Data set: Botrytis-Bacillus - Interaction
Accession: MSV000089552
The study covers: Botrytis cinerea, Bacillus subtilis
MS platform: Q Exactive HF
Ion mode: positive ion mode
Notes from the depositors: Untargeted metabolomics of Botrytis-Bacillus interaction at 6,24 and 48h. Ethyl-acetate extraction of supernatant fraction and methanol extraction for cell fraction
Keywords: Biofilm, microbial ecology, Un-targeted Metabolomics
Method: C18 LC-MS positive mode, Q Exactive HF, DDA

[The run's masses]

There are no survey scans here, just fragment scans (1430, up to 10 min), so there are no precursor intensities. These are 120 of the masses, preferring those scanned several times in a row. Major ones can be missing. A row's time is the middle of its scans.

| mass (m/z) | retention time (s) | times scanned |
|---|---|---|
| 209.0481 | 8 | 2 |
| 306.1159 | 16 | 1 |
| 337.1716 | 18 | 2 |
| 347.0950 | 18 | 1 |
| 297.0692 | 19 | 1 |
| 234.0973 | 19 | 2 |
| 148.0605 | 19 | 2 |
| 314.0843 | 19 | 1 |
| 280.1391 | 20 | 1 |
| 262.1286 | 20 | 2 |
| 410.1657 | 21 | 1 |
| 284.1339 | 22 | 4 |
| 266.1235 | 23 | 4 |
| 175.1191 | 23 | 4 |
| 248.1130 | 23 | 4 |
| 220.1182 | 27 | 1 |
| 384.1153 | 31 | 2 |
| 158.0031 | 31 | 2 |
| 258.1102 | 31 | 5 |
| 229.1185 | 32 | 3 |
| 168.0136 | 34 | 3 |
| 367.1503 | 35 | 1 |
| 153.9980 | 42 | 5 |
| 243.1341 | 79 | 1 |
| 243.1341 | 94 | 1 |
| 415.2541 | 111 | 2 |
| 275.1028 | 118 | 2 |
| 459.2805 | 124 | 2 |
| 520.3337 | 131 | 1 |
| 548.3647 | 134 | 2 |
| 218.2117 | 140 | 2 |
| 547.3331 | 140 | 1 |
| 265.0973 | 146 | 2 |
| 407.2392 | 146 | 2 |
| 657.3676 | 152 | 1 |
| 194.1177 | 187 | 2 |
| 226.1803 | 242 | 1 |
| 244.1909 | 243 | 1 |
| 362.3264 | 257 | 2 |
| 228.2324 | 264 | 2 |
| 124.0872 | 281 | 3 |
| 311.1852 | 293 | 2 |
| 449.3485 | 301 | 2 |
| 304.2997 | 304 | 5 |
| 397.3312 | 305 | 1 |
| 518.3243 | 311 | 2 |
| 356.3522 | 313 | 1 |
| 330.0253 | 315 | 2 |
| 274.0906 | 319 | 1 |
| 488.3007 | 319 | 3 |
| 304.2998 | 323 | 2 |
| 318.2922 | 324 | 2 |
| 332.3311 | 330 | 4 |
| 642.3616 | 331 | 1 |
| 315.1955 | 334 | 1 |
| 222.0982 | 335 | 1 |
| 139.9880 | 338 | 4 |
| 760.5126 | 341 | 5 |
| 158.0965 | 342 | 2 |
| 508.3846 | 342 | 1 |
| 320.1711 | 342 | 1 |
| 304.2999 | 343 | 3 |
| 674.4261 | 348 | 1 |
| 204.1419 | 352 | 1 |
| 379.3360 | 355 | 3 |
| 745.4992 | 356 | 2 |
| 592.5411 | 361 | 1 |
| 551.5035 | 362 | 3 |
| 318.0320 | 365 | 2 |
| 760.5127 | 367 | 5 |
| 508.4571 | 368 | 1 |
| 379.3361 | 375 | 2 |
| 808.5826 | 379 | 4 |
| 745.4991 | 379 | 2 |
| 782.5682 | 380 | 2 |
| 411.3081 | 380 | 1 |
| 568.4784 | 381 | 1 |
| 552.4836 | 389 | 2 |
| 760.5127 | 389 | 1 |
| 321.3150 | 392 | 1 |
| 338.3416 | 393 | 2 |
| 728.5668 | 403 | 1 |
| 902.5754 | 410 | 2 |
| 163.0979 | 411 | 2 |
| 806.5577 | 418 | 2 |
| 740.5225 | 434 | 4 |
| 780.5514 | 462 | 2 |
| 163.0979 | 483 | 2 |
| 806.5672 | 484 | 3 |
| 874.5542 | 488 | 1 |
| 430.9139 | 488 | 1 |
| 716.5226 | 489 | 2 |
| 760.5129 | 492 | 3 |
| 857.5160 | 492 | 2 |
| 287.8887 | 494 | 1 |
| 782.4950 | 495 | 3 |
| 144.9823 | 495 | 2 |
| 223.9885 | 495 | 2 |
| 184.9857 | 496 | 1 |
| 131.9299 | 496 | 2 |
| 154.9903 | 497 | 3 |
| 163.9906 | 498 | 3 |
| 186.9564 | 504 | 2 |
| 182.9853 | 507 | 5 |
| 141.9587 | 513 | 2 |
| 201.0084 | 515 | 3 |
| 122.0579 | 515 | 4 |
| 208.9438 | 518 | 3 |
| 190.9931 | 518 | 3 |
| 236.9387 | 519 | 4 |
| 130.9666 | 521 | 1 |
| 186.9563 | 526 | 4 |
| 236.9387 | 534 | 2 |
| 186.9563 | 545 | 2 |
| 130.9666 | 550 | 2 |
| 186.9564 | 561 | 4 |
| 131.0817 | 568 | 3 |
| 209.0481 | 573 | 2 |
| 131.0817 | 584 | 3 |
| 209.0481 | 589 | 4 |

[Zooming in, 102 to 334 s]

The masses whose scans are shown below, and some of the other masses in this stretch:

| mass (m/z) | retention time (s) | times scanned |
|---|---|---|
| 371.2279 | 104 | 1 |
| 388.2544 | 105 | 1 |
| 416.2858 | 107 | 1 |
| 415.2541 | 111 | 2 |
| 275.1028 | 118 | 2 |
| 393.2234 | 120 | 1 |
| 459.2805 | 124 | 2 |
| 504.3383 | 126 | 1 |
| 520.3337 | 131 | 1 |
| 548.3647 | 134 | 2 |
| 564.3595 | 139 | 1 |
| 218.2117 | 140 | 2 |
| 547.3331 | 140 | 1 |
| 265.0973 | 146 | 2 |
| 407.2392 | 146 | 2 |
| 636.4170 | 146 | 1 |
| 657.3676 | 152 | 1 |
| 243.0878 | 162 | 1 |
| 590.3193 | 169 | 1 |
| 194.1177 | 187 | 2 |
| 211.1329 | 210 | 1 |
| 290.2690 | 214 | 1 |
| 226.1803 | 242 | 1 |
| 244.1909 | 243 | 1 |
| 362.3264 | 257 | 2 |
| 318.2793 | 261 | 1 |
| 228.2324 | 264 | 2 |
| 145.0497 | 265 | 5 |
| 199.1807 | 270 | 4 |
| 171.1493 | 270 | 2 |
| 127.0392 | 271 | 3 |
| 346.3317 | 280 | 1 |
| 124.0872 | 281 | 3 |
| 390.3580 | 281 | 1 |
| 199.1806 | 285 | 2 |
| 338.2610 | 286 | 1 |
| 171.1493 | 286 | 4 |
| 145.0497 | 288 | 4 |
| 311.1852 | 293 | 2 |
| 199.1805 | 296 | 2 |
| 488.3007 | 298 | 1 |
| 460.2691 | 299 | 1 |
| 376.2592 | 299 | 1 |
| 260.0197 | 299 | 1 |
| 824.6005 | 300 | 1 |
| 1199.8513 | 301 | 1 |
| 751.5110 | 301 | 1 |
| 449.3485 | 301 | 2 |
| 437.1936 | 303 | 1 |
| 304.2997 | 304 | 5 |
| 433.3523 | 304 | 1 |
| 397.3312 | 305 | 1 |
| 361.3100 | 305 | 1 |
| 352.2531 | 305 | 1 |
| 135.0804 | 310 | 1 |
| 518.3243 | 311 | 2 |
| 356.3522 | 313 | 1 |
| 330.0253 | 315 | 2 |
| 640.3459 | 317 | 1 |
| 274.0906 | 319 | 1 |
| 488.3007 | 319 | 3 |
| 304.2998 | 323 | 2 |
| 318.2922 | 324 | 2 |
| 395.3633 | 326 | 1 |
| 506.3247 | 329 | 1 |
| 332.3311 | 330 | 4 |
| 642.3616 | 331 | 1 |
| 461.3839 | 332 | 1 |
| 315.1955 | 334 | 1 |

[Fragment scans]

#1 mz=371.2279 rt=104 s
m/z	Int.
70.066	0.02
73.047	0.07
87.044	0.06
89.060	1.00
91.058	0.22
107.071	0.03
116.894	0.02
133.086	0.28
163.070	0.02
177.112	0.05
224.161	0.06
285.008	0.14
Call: [M+H]+ of C16H34O9, probably Octaethylene glycol, OCCOCCOCCOCCOCCOCCOCCOCCO. (p = 0.88). Class: Organooxygen compounds.
Candidates for C16H34O9 [M+H]+, with the chance of each: Octaethylene glycol, OCCOCCOCCOCCOCCOCCOCCOCCO: 0.88 | something else: 0.12
Peaks: 177.112 C8H17O4+ (*CCOCCOCCOCCO) | 133.086 C6H13O3+ (*CCOCCOCCO) | 89.060 C4H9O2+ (*CCOCCO) | 87.044 C4H7O2+

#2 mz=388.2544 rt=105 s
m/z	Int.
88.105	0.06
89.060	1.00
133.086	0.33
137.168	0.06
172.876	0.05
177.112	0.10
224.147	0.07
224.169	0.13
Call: Comes out with scan 1, and together they fit one molecule, C16H34O9, as [M+H]+ there and [M+NH4]+ here. [M+NH4]+ of C16H34O9, probably Octaethylene glycol, OCCOCCOCCOCCOCCOCCOCCOCCO. (p = 0.89). Class: Organooxygen compounds.
Candidates for C16H34O9 [M+NH4]+, with the chance of each: Octaethylene glycol, OCCOCCOCCOCCOCCOCCOCCOCCO: 0.89 | something else: 0.11
Peaks: 177.112 C8H17O4+ (*CCOCCOCCOCCO) | 133.086 C6H13O3+ (*CCOCCOCCO) | 89.060 C4H9O2+ (*CCOCCO)

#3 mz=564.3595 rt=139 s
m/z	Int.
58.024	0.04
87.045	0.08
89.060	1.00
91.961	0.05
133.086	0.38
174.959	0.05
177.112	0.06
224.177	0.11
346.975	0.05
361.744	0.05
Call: Best structure, with high confidence: dodecaethylene glycol, OCCOCCOCCOCCOCCOCCOCCOCCOCCOCCOCCOCCO (C24H50O13, [M+NH4]+). (p = 0.94). Class: Organooxygen compounds.
Candidates for C24H50O13 [M+NH4]+, with the chance of each: dodecaethylene glycol, OCCOCCOCCOCCOCCOCCOCCOCCOCCOCCOCCOCCO: 0.94 | something else: 0.06
Peaks: 177.112 C8H17O4+ (*CCOCCOCCOCCO) | 133.086 C6H13O3+ (*CCOCCOCCO) | 89.060 C4H9O2+ (*CCOCCO) | 87.045 C4H7O2+

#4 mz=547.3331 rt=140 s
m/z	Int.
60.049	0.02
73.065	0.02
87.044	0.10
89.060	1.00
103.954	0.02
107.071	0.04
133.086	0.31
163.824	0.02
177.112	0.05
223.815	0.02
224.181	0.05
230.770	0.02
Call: Elutes with scan 3, and together they fit one molecule, C24H50O13, as [M+NH4]+ there and [M+H]+ here. [M+H]+ of C24H50O13, probably dodecaethylene glycol, OCCOCCOCCOCCOCCOCCOCCOCCOCCOCCOCCOCCO. (p = 0.83). Class: Organooxygen compounds.
Candidates for C24H50O13 [M+H]+, with the chance of each: dodecaethylene glycol, OCCOCCOCCOCCOCCOCCOCCOCCOCCOCCOCCOCCO: 0.83 | something else: 0.17
Peaks: 177.112 C8H17O4+ (*CCOCCOCCOCCO) | 133.086 C6H13O3+ (*CCOCCOCCO) | 89.060 C4H9O2+ (*CCOCCO) | 87.044 C4H7O2+

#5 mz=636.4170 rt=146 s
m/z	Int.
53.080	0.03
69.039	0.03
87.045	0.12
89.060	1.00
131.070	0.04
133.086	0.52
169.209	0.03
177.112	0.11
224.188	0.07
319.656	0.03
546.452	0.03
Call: Likely formula C28H58O14 ([M+NH4]+, ion C28H62NO14+). (p = 0.93). Class: Organooxygen compounds.
Candidates for C28H58O14 [M+NH4]+, with the chance of each: CCOCCOCCOCCOCCOCCOCCOCCOCCOCCOCCOCCOCCOCCO: 0.19 | OCCOCCOCCOCCOCCOCCOCCCCOCCOCCOCCOCCOCCOCCO (in silico): 0.13 | something else: 0.68
Peaks: 177.112 C8H17O4+ | 133.086 C6H13O3+ | 131.070 C6H11O3+ | 89.060 C4H9O2+ | 87.045 C4H7O2+

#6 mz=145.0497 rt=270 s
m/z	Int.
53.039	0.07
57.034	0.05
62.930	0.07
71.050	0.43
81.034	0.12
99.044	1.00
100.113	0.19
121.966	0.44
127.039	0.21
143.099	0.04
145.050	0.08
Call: The ion is C6H9O4+. May be an in-source fragment. (p = 1.00).
Peaks: 145.050 precursor | 127.039 C6H7O3+ (H2O lost) | 99.044 C5H7O2+ (CH2O2 lost) | 81.034 C5H5O+ (CH2O2 + H2O lost) | 71.050 C4H7O+ (C2H2O3 lost) | 57.034 C3H5O+ (C3H4O3 lost) | 53.039 C4H5+ (C2H4O4 lost)

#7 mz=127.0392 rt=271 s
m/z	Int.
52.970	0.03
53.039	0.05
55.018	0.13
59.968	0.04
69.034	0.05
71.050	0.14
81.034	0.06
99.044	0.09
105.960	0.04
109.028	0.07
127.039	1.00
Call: The ion is C6H7O3+. (p = 1.00). Class: Pyrans.
Peaks: 127.039 precursor | 109.028 C6H5O2+ (H2O lost) | 99.044 C5H7O2+ (CO lost) | 81.034 C5H5O+ (CH2O2 lost) | 71.050 C4H7O+ (C2O2 lost) | 69.034 C4H5O+ (C2H2O2 lost) | 55.018 C3H3O+ (C3H4O2 lost) | 53.039 C4H5+ (C2H2O3 lost)

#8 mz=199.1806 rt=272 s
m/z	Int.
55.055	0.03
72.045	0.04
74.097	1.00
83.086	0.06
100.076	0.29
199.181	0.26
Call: Likely formula C11H22N2O ([M+H]+, ion C11H23N2O+). (p = 0.96). Class: Organic carbonic acids and derivatives.
Candidates for C11H22N2O [M+H]+, with the chance of each: 3-cyclohexyl-1,1-diethylurea, CCN(CC)C(=O)NC1CCCCC1: 0.20 | something else: 0.80
Peaks: 199.181 precursor | 100.076 C5H10NO+ (C6H13N lost) | 83.086 C6H11+ (C5H12N2O lost) | 74.097 C4H12N+ (C7H11NO lost) | 72.045 C3H6NO+ (C8H17N lost)

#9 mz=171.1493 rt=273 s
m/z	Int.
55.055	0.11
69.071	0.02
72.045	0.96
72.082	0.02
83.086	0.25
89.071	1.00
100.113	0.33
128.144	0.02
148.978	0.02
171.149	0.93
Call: Likely formula C9H18N2O ([M+H]+, ion C9H19N2O+). (p = 0.92).
Peaks: 171.149 precursor | 100.113 C6H14N+ (C3H5NO lost) | 89.071 C3H9N2O+ (C6H10 lost) | 83.086 C6H11+ (C3H8N2O lost) | 72.045 C3H6NO+ (C6H13N lost) | 55.055 C4H7+ (C5H12N2O lost)

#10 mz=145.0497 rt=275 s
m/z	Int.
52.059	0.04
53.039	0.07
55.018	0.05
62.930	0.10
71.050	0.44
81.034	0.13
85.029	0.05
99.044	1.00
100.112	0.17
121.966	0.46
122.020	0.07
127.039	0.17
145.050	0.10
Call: The ion is C6H9O4+. May be an in-source fragment. (p = 1.00).
Peaks: 145.050 precursor | 127.039 C6H7O3+ (H2O lost) | 99.044 C5H7O2+ (CH2O2 lost) | 85.029 C4H5O2+ (C2H4O2 lost) | 81.034 C5H5O+ (CH2O2 + H2O lost) | 71.050 C4H7O+ (C2H2O3 lost) | 55.018 C3H3O+ (C3H6O3 lost) | 53.039 C4H5+ (C2H4O4 lost)

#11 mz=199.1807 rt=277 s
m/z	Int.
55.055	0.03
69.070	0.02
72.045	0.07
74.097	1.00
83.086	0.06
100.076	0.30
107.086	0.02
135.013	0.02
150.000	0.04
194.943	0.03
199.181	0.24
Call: Likely formula C11H22N2O ([M+H]+, ion C11H23N2O+). (p = 0.96). Class: Organic carbonic acids and derivatives.
Candidates for C11H22N2O [M+H]+, with the chance of each: 3-cyclohexyl-1,1-diethylurea, CCN(CC)C(=O)NC1CCCCC1: 0.20 | something else: 0.80
Peaks: 199.181 precursor | 100.076 C5H10NO+ (C6H13N lost) | 83.086 C6H11+ (C5H12N2O lost) | 74.097 C4H12N+ (C7H11NO lost) | 72.045 C3H6NO+ (C8H17N lost)

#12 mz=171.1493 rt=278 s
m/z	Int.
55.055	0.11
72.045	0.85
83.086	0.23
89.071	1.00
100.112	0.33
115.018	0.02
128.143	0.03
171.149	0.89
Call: Likely formula C9H18N2O ([M+H]+, ion C9H19N2O+). (p = 0.92).
Peaks: 171.149 precursor | 100.112 C6H14N+ (C3H5NO lost) | 89.071 C3H9N2O+ (C6H10 lost) | 83.086 C6H11+ (C3H8N2O lost) | 72.045 C3H6NO+ (C6H13N lost) | 55.055 C4H7+ (C5H12N2O lost)

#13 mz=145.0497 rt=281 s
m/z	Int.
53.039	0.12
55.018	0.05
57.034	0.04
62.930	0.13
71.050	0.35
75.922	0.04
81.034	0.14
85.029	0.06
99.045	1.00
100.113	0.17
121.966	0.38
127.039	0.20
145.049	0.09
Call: The ion is C6H9O4+. May be an in-source fragment. (p = 1.00).
Peaks: 145.049 precursor | 127.039 C6H7O3+ (H2O lost) | 99.045 C5H7O2+ (CH2O2 lost) | 85.029 C4H5O2+ (C2H4O2 lost) | 81.034 C5H5O+ (CH2O2 + H2O lost) | 71.050 C4H7O+ (C2H2O3 lost) | 57.034 C3H5O+ (C3H4O3 lost) | 55.018 C3H3O+ (C3H6O3 lost) | 53.039 C4H5+ (C2H4O4 lost)

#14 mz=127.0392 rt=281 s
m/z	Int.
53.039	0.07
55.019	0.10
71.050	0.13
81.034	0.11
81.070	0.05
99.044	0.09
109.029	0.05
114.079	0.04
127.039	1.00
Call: The ion is C6H7O3+. (p = 1.00). Class: Pyrans.
Peaks: 127.039 precursor | 109.029 C6H5O2+ (H2O lost) | 99.044 C5H7O2+ (CO lost) | 81.034 C5H5O+ (CH2O2 lost) | 71.050 C4H7O+ (C2O2 lost) | 55.019 C3H3O+ (C3H4O2 lost) | 53.039 C4H5+ (C2H2O3 lost)

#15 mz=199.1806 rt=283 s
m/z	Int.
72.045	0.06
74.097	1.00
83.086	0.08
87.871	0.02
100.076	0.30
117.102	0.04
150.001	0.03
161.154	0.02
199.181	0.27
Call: Likely formula C11H22N2O ([M+H]+, ion C11H23N2O+). (p = 0.96). Class: Organic carbonic acids and derivatives.
Candidates for C11H22N2O [M+H]+, with the chance of each: 3-cyclohexyl-1,1-diethylurea, CCN(CC)C(=O)NC1CCCCC1: 0.20 | something else: 0.80
Peaks: 199.181 precursor | 100.076 C5H10NO+ (C6H13N lost) | 83.086 C6H11+ (C5H12N2O lost) | 74.097 C4H12N+ (C7H11NO lost) | 72.045 C3H6NO+ (C8H17N lost)

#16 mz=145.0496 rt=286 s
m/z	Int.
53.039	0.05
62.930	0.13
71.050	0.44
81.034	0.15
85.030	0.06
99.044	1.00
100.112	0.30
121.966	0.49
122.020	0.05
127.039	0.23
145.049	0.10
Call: The ion is C6H9O4+. May be an in-source fragment. (p = 1.00).
Peaks: 145.049 precursor | 127.039 C6H7O3+ (H2O lost) | 99.044 C5H7O2+ (CH2O2 lost) | 81.034 C5H5O+ (CH2O2 + H2O lost) | 71.050 C4H7O+ (C2H2O3 lost) | 53.039 C4H5+ (C2H4O4 lost)

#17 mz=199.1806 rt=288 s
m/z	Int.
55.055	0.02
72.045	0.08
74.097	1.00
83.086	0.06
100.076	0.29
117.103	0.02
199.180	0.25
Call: Likely formula C11H22N2O ([M+H]+, ion C11H23N2O+). (p = 0.96). Class: Organic carbonic acids and derivatives.
Candidates for C11H22N2O [M+H]+, with the chance of each: 3-cyclohexyl-1,1-diethylurea, CCN(CC)C(=O)NC1CCCCC1: 0.20 | something else: 0.80
Peaks: 199.180 precursor | 100.076 C5H10NO+ (C6H13N lost) | 83.086 C6H11+ (C5H12N2O lost) | 74.097 C4H12N+ (C7H11NO lost) | 72.045 C3H6NO+ (C8H17N lost)

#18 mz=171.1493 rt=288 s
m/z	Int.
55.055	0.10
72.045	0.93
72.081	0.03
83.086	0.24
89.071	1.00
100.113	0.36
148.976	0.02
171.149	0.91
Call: Likely formula C9H18N2O ([M+H]+, ion C9H19N2O+). (p = 0.92).
Peaks: 171.149 precursor | 100.113 C6H14N+ (C3H5NO lost) | 89.071 C3H9N2O+ (C6H10 lost) | 83.086 C6H11+ (C3H8N2O lost) | 72.045 C3H6NO+ (C6H13N lost) | 55.055 C4H7+ (C5H12N2O lost)

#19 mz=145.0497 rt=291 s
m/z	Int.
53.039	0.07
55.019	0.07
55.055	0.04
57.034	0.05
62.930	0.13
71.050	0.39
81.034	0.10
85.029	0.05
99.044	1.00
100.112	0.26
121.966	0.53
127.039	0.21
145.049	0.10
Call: The ion is C6H9O4+. May be an in-source fragment. (p = 1.00).
Peaks: 145.049 precursor | 127.039 C6H7O3+ (H2O lost) | 99.044 C5H7O2+ (CH2O2 lost) | 85.029 C4H5O2+ (C2H4O2 lost) | 81.034 C5H5O+ (CH2O2 + H2O lost) | 71.050 C4H7O+ (C2H2O3 lost) | 57.034 C3H5O+ (C3H4O3 lost) | 55.019 C3H3O+ (C3H6O3 lost) | 53.039 C4H5+ (C2H4O4 lost)

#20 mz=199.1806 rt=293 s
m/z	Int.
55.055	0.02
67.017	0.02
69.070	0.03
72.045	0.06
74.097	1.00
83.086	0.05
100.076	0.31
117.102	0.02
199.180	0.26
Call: Likely formula C11H22N2O ([M+H]+, ion C11H23N2O+). (p = 0.96). Class: Organic carbonic acids and derivatives.
Candidates for C11H22N2O [M+H]+, with the chance of each: 3-cyclohexyl-1,1-diethylurea, CCN(CC)C(=O)NC1CCCCC1: 0.20 | something else: 0.80
Peaks: 199.180 precursor | 100.076 C5H10NO+ (C6H13N lost) | 83.086 C6H11+ (C5H12N2O lost) | 74.097 C4H12N+ (C7H11NO lost) | 72.045 C3H6NO+ (C8H17N lost)

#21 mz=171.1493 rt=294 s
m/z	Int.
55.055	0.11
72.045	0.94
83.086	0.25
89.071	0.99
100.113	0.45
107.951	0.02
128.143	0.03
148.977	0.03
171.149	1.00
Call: Likely formula C9H18N2O ([M+H]+, ion C9H19N2O+). (p = 0.92).
Peaks: 171.149 precursor | 100.113 C6H14N+ (C3H5NO lost) | 89.071 C3H9N2O+ (C6H10 lost) | 83.086 C6H11+ (C3H8N2O lost) | 72.045 C3H6NO+ (C6H13N lost) | 55.055 C4H7+ (C5H12N2O lost)

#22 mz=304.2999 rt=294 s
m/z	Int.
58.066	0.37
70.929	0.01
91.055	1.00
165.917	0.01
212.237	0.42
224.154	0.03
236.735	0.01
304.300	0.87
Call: [M]+ of C21H38N: Benzododecinium, CCCCCCCCCCCC[N+](C)(C)Cc1ccccc1, or an isomer much like it. (p = 0.97). Class: Benzene and substituted derivatives.
Peaks: 304.300 precursor | 212.237 C14H30N+ (C7H8 lost) | 91.055 C7H7+ | 58.066 C3H8N+

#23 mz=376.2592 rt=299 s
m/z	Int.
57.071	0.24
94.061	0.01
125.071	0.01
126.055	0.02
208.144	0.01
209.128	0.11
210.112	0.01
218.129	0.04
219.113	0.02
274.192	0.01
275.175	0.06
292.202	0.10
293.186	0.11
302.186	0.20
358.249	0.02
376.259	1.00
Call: [M+H]+ of C21H33N3O3, probably CC(C)(C)C(=O)Nc1cc(NC(=O)C(C)(C)C)cc(NC(=O)C(C)(C)C)c1. (p = 0.75). Class: Benzene and substituted derivatives.
Candidates for C21H33N3O3 [M+H]+, with the chance of each: CC(C)(C)C(=O)Nc1cc(NC(=O)C(C)(C)C)cc(NC(=O)C(C)(C)C)c1: 0.75 | something else: 0.25
Peaks: 376.259 precursor | 358.249 C21H32N3O2+ (H2O lost) | 302.186 C17H24N3O2+ (C4H10O lost) | 293.186 C16H25N2O3+ (C5H9N lost) | 292.202 C16H26N3O2+ (*Nc1cc(NC(=O)C(C)(C)C)cc(NC(=O)C(C)(C)C)c1) | 275.175 C16H23N2O2+ (*c1cc(NC(=O)C(C)(C)C)cc(NC(=O)C(C)(C)C)c1) | 219.113 C12H15N2O2+ (C9H19NO lost) | 218.129 C12H16N3O+ (C9H18O2 lost) | 210.112 C11H16NO3+ (C10H18N2 lost) | 209.128 C11H17N2O2+ (C10H17NO lost) | 208.144 C11H18N3O+ (C10H16O2 lost) | 126.055 C6H8NO2+ | 125.071 C6H9N2O+ | 57.071 C4H9+ (*C(C)(C)C)

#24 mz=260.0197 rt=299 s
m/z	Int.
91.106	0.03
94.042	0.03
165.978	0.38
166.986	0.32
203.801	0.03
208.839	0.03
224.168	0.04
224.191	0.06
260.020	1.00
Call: Likely formula C13H9NOS2 ([M+H]+, ion C13H10NOS2+). (p = 0.97). Class: Benzothiazoles.
Candidates for C13H9NOS2 [M+H]+, with the chance of each: 4-(1,3-benzothiazol-2-ylsulfanyl)phenol, Oc1ccc(Sc2nc3ccccc3s2)cc1: 0.31 | 2-(1,3-benzothiazol-2-ylsulfanyl)phenol, Oc1ccccc1Sc1nc2ccccc2s1: 0.05 | something else: 0.64
Peaks: 260.020 precursor | 166.986 C7H5NS2+• | 165.978 C7H4NS2+ (C6H6O lost)

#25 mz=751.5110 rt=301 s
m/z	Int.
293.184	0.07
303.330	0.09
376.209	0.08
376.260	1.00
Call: Appears at about the same time as scan 23, and the two masses fit one molecule, C21H33N3O3, as [M+H]+ there and [2M+H]+ here. So this ion is probably C42H67N6O6+.
Peaks: 376.260 C21H34N3O3+

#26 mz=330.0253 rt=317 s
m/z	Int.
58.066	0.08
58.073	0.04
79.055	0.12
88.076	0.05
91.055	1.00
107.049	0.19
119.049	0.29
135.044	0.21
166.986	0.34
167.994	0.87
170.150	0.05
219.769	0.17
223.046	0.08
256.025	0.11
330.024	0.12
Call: Level 4: C16H11NO3S2 | [M+H]+.
Peaks: 330.024 precursor | 256.025 C14H10NS2+ (C2H2O3 lost) | 167.994 C7H6NS2+ (C9H6O3 lost) | 166.986 C7H5NS2+• | 135.044 C8H7O2+ (C8H5NOS2 lost) | 119.049 C8H7O+ | 107.049 C7H7O+ | 91.055 C7H7+ | 79.055 C6H7+

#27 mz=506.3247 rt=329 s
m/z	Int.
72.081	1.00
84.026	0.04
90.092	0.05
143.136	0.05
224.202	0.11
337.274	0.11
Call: Likely formula C25H48NO7P ([M+H]+, ion C25H49NO7P+). (p = 0.97). Class: Glycerophospholipids.
Candidates for C25H48NO7P [M+H]+, with the chance of each: CCCCCC=CCC=CCCCCCCCC(=O)OC(CO)COP(=O)(O)OCCN(C)C: 0.23 | CCCCCC=CCC=CCCCCCCCC(=O)OCC(O)COP(=O)(O)OCCN(C)C (in silico): 0.16 | something else: 0.61
Peaks: 337.274 C21H37O3+ (C4H12NO4P lost) | 224.202 C14H26NO+ | 90.092 C4H12NO+ | 72.081 C4H10N+

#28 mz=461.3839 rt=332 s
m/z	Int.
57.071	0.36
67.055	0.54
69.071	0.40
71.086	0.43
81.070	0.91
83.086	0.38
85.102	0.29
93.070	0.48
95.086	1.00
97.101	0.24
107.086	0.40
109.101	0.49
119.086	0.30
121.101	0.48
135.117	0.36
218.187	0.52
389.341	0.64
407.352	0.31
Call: Likely formula C26H52O6 ([M+H]+, ion C26H53O6+). (p = 0.94).
Candidates for C26H52O6 [M+H]+, with the chance of each: CCCCCCCCCC(O)C(O)CCC(O)C(O)CCCCCCCCCCC(=O)O (in silico): 0.09 | 2,16,17,21-tetrahydroxyhexacosanoic acid, CCCCCC(O)CCCC(O)C(O)CCCCCCCCCCCCCC(O)C(=O)O: 0.05 | something else: 0.86
Peaks: 135.117 C10H15+ | 121.101 C9H13+ | 119.086 C9H11+ | 109.101 C8H13+ | 107.086 C8H11+ | 97.101 C7H13+ | 95.086 C7H11+ | 93.070 C7H9+ | 85.102 C6H13+ | 83.086 C6H11+ | 81.070 C6H9+ | 71.086 C5H11+ | 69.071 C5H9+ | 67.055 C5H7+ | 57.071 C4H9+

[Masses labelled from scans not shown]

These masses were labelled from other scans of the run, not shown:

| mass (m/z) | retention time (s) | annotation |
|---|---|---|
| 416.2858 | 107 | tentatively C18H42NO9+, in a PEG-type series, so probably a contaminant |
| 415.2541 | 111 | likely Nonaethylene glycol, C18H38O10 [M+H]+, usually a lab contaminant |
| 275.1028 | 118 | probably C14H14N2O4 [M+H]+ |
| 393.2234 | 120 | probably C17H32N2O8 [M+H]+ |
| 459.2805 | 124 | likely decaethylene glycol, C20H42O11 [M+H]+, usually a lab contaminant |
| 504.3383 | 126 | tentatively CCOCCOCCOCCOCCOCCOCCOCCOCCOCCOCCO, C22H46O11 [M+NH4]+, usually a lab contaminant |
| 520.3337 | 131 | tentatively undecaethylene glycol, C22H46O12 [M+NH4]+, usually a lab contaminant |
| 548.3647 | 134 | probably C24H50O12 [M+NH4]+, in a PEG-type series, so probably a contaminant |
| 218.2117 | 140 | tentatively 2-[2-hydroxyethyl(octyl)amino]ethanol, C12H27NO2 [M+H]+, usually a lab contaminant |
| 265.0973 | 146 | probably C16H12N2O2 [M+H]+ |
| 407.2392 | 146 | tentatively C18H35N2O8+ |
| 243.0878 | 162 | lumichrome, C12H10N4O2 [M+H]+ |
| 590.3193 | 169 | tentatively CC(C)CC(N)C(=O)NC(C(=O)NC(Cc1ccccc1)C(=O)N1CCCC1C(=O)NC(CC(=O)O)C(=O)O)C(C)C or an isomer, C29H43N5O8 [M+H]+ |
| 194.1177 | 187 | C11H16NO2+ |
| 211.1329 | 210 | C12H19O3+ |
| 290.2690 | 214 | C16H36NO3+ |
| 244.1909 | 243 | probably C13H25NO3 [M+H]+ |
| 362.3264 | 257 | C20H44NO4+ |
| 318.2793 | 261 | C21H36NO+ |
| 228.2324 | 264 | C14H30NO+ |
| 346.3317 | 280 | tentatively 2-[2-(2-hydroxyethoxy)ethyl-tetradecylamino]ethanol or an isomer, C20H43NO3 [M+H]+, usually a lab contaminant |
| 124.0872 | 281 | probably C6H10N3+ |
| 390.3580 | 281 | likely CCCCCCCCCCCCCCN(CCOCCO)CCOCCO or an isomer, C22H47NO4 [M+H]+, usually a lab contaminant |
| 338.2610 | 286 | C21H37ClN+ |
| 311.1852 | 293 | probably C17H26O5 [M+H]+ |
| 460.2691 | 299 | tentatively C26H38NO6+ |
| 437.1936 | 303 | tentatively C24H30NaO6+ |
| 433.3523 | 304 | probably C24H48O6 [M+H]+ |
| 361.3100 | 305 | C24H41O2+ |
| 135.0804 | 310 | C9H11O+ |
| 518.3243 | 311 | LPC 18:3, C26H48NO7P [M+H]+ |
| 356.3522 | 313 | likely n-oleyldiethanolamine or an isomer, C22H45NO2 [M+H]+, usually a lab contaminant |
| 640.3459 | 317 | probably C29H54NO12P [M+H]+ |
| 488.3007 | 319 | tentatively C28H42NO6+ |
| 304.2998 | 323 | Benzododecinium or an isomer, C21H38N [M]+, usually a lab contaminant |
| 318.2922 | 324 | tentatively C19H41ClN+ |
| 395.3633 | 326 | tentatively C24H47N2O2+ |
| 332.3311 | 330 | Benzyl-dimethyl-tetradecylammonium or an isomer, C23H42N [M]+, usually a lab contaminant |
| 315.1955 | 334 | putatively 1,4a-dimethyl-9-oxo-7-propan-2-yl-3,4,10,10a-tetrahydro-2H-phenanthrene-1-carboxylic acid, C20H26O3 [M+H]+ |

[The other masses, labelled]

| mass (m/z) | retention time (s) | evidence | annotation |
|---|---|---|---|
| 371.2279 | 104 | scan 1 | likely Octaethylene glycol, C16H34O9 [M+H]+, usually a lab contaminant |
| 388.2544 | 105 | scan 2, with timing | probably [M+NH4]+ of the molecule that gives 371.2279 (likely Octaethylene glycol), usually a lab contaminant |
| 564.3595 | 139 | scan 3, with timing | probably [M+NH4]+ of the molecule that gives 547.3331 (likely dodecaethylene glycol), usually a lab contaminant |
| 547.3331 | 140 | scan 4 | likely dodecaethylene glycol, C24H50O13 [M+H]+, usually a lab contaminant |
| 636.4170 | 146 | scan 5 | probably C28H58O14 [M+NH4]+, in a PEG-type series, so probably a contaminant |
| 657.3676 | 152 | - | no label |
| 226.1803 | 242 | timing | probably [M+H-H2O]+ of the molecule that gives 244.1909 (C13H25NO3) |
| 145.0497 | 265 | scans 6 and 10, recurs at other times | C6H9O4+ (perhaps background, or a peak's tail) |
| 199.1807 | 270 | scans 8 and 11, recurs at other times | probably C11H22N2O [M+H]+ (perhaps background, or a peak's tail) |
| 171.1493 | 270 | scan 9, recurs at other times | probably C9H18N2O [M+H]+ (perhaps background, or a peak's tail) |
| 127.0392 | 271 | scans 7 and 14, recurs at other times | C6H7O3+ (perhaps background, or a peak's tail) |
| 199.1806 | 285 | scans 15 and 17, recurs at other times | probably C11H22N2O [M+H]+ (perhaps background, or a peak's tail) |
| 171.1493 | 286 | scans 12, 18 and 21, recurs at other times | probably C9H18N2O [M+H]+ (perhaps background, or a peak's tail) |
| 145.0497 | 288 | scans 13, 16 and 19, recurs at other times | C6H9O4+ (perhaps background, or a peak's tail) |
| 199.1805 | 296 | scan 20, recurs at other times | probably C11H22N2O [M+H]+ (perhaps background, or a peak's tail) |
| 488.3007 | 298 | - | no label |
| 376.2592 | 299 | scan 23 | likely CC(C)(C)C(=O)Nc1cc(NC(=O)C(C)(C)C)cc(NC(=O)C(C)(C)C)c1, C21H33N3O3 [M+H]+, usually a lab contaminant |
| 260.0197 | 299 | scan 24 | probably C13H9NOS2 [M+H]+ |
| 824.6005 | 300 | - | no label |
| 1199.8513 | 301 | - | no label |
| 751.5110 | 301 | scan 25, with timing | probably [2M+H]+ of the molecule that gives 376.2592 (C21H33N3O3), usually a lab contaminant |
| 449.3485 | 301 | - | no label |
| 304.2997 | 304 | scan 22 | Benzododecinium or an isomer, C21H38N [M]+, usually a lab contaminant |
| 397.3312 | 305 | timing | probably [M+H-2H2O]+ of the molecule that gives 433.3523 (C24H48O6) |
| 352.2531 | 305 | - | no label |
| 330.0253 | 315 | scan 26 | probably C16H11NO3S2 [M+H]+ |
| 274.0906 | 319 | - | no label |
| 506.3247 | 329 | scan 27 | probably C25H48NO7P [M+H]+ |
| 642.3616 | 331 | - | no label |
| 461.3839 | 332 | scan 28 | probably C26H52O6 [M+H]+ |

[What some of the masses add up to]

- At 104 s, 2 masses probably come from one molecule, likely Octaethylene glycol (C16H34O9), usually a lab contaminant: 371.2279 [M+H]+ and 388.2544 [M+NH4]+.
- At 140 s, 2 masses probably come from one molecule, likely dodecaethylene glycol (C24H50O13), usually a lab contaminant: 547.3331 [M+H]+ and 564.3595 [M+NH4]+.
- At 243 s, 2 masses probably come from one molecule, C13H25NO3: 244.1909 [M+H]+ and 226.1803 [M+H-H2O]+.
- At 299 s, 2 masses probably come from one molecule, likely CC(C)(C)C(=O)Nc1cc(NC(=O)C(C)(C)C)cc(NC(=O)C(C)(C)C)c1 (C21H33N3O3), usually a lab contaminant: 376.2592 [M+H]+ and 751.5110 [2M+H]+.
- At 304 s, 2 masses probably come from one molecule, C24H48O6: 433.3523 [M+H]+ and 397.3312 [M+H-2H2O]+.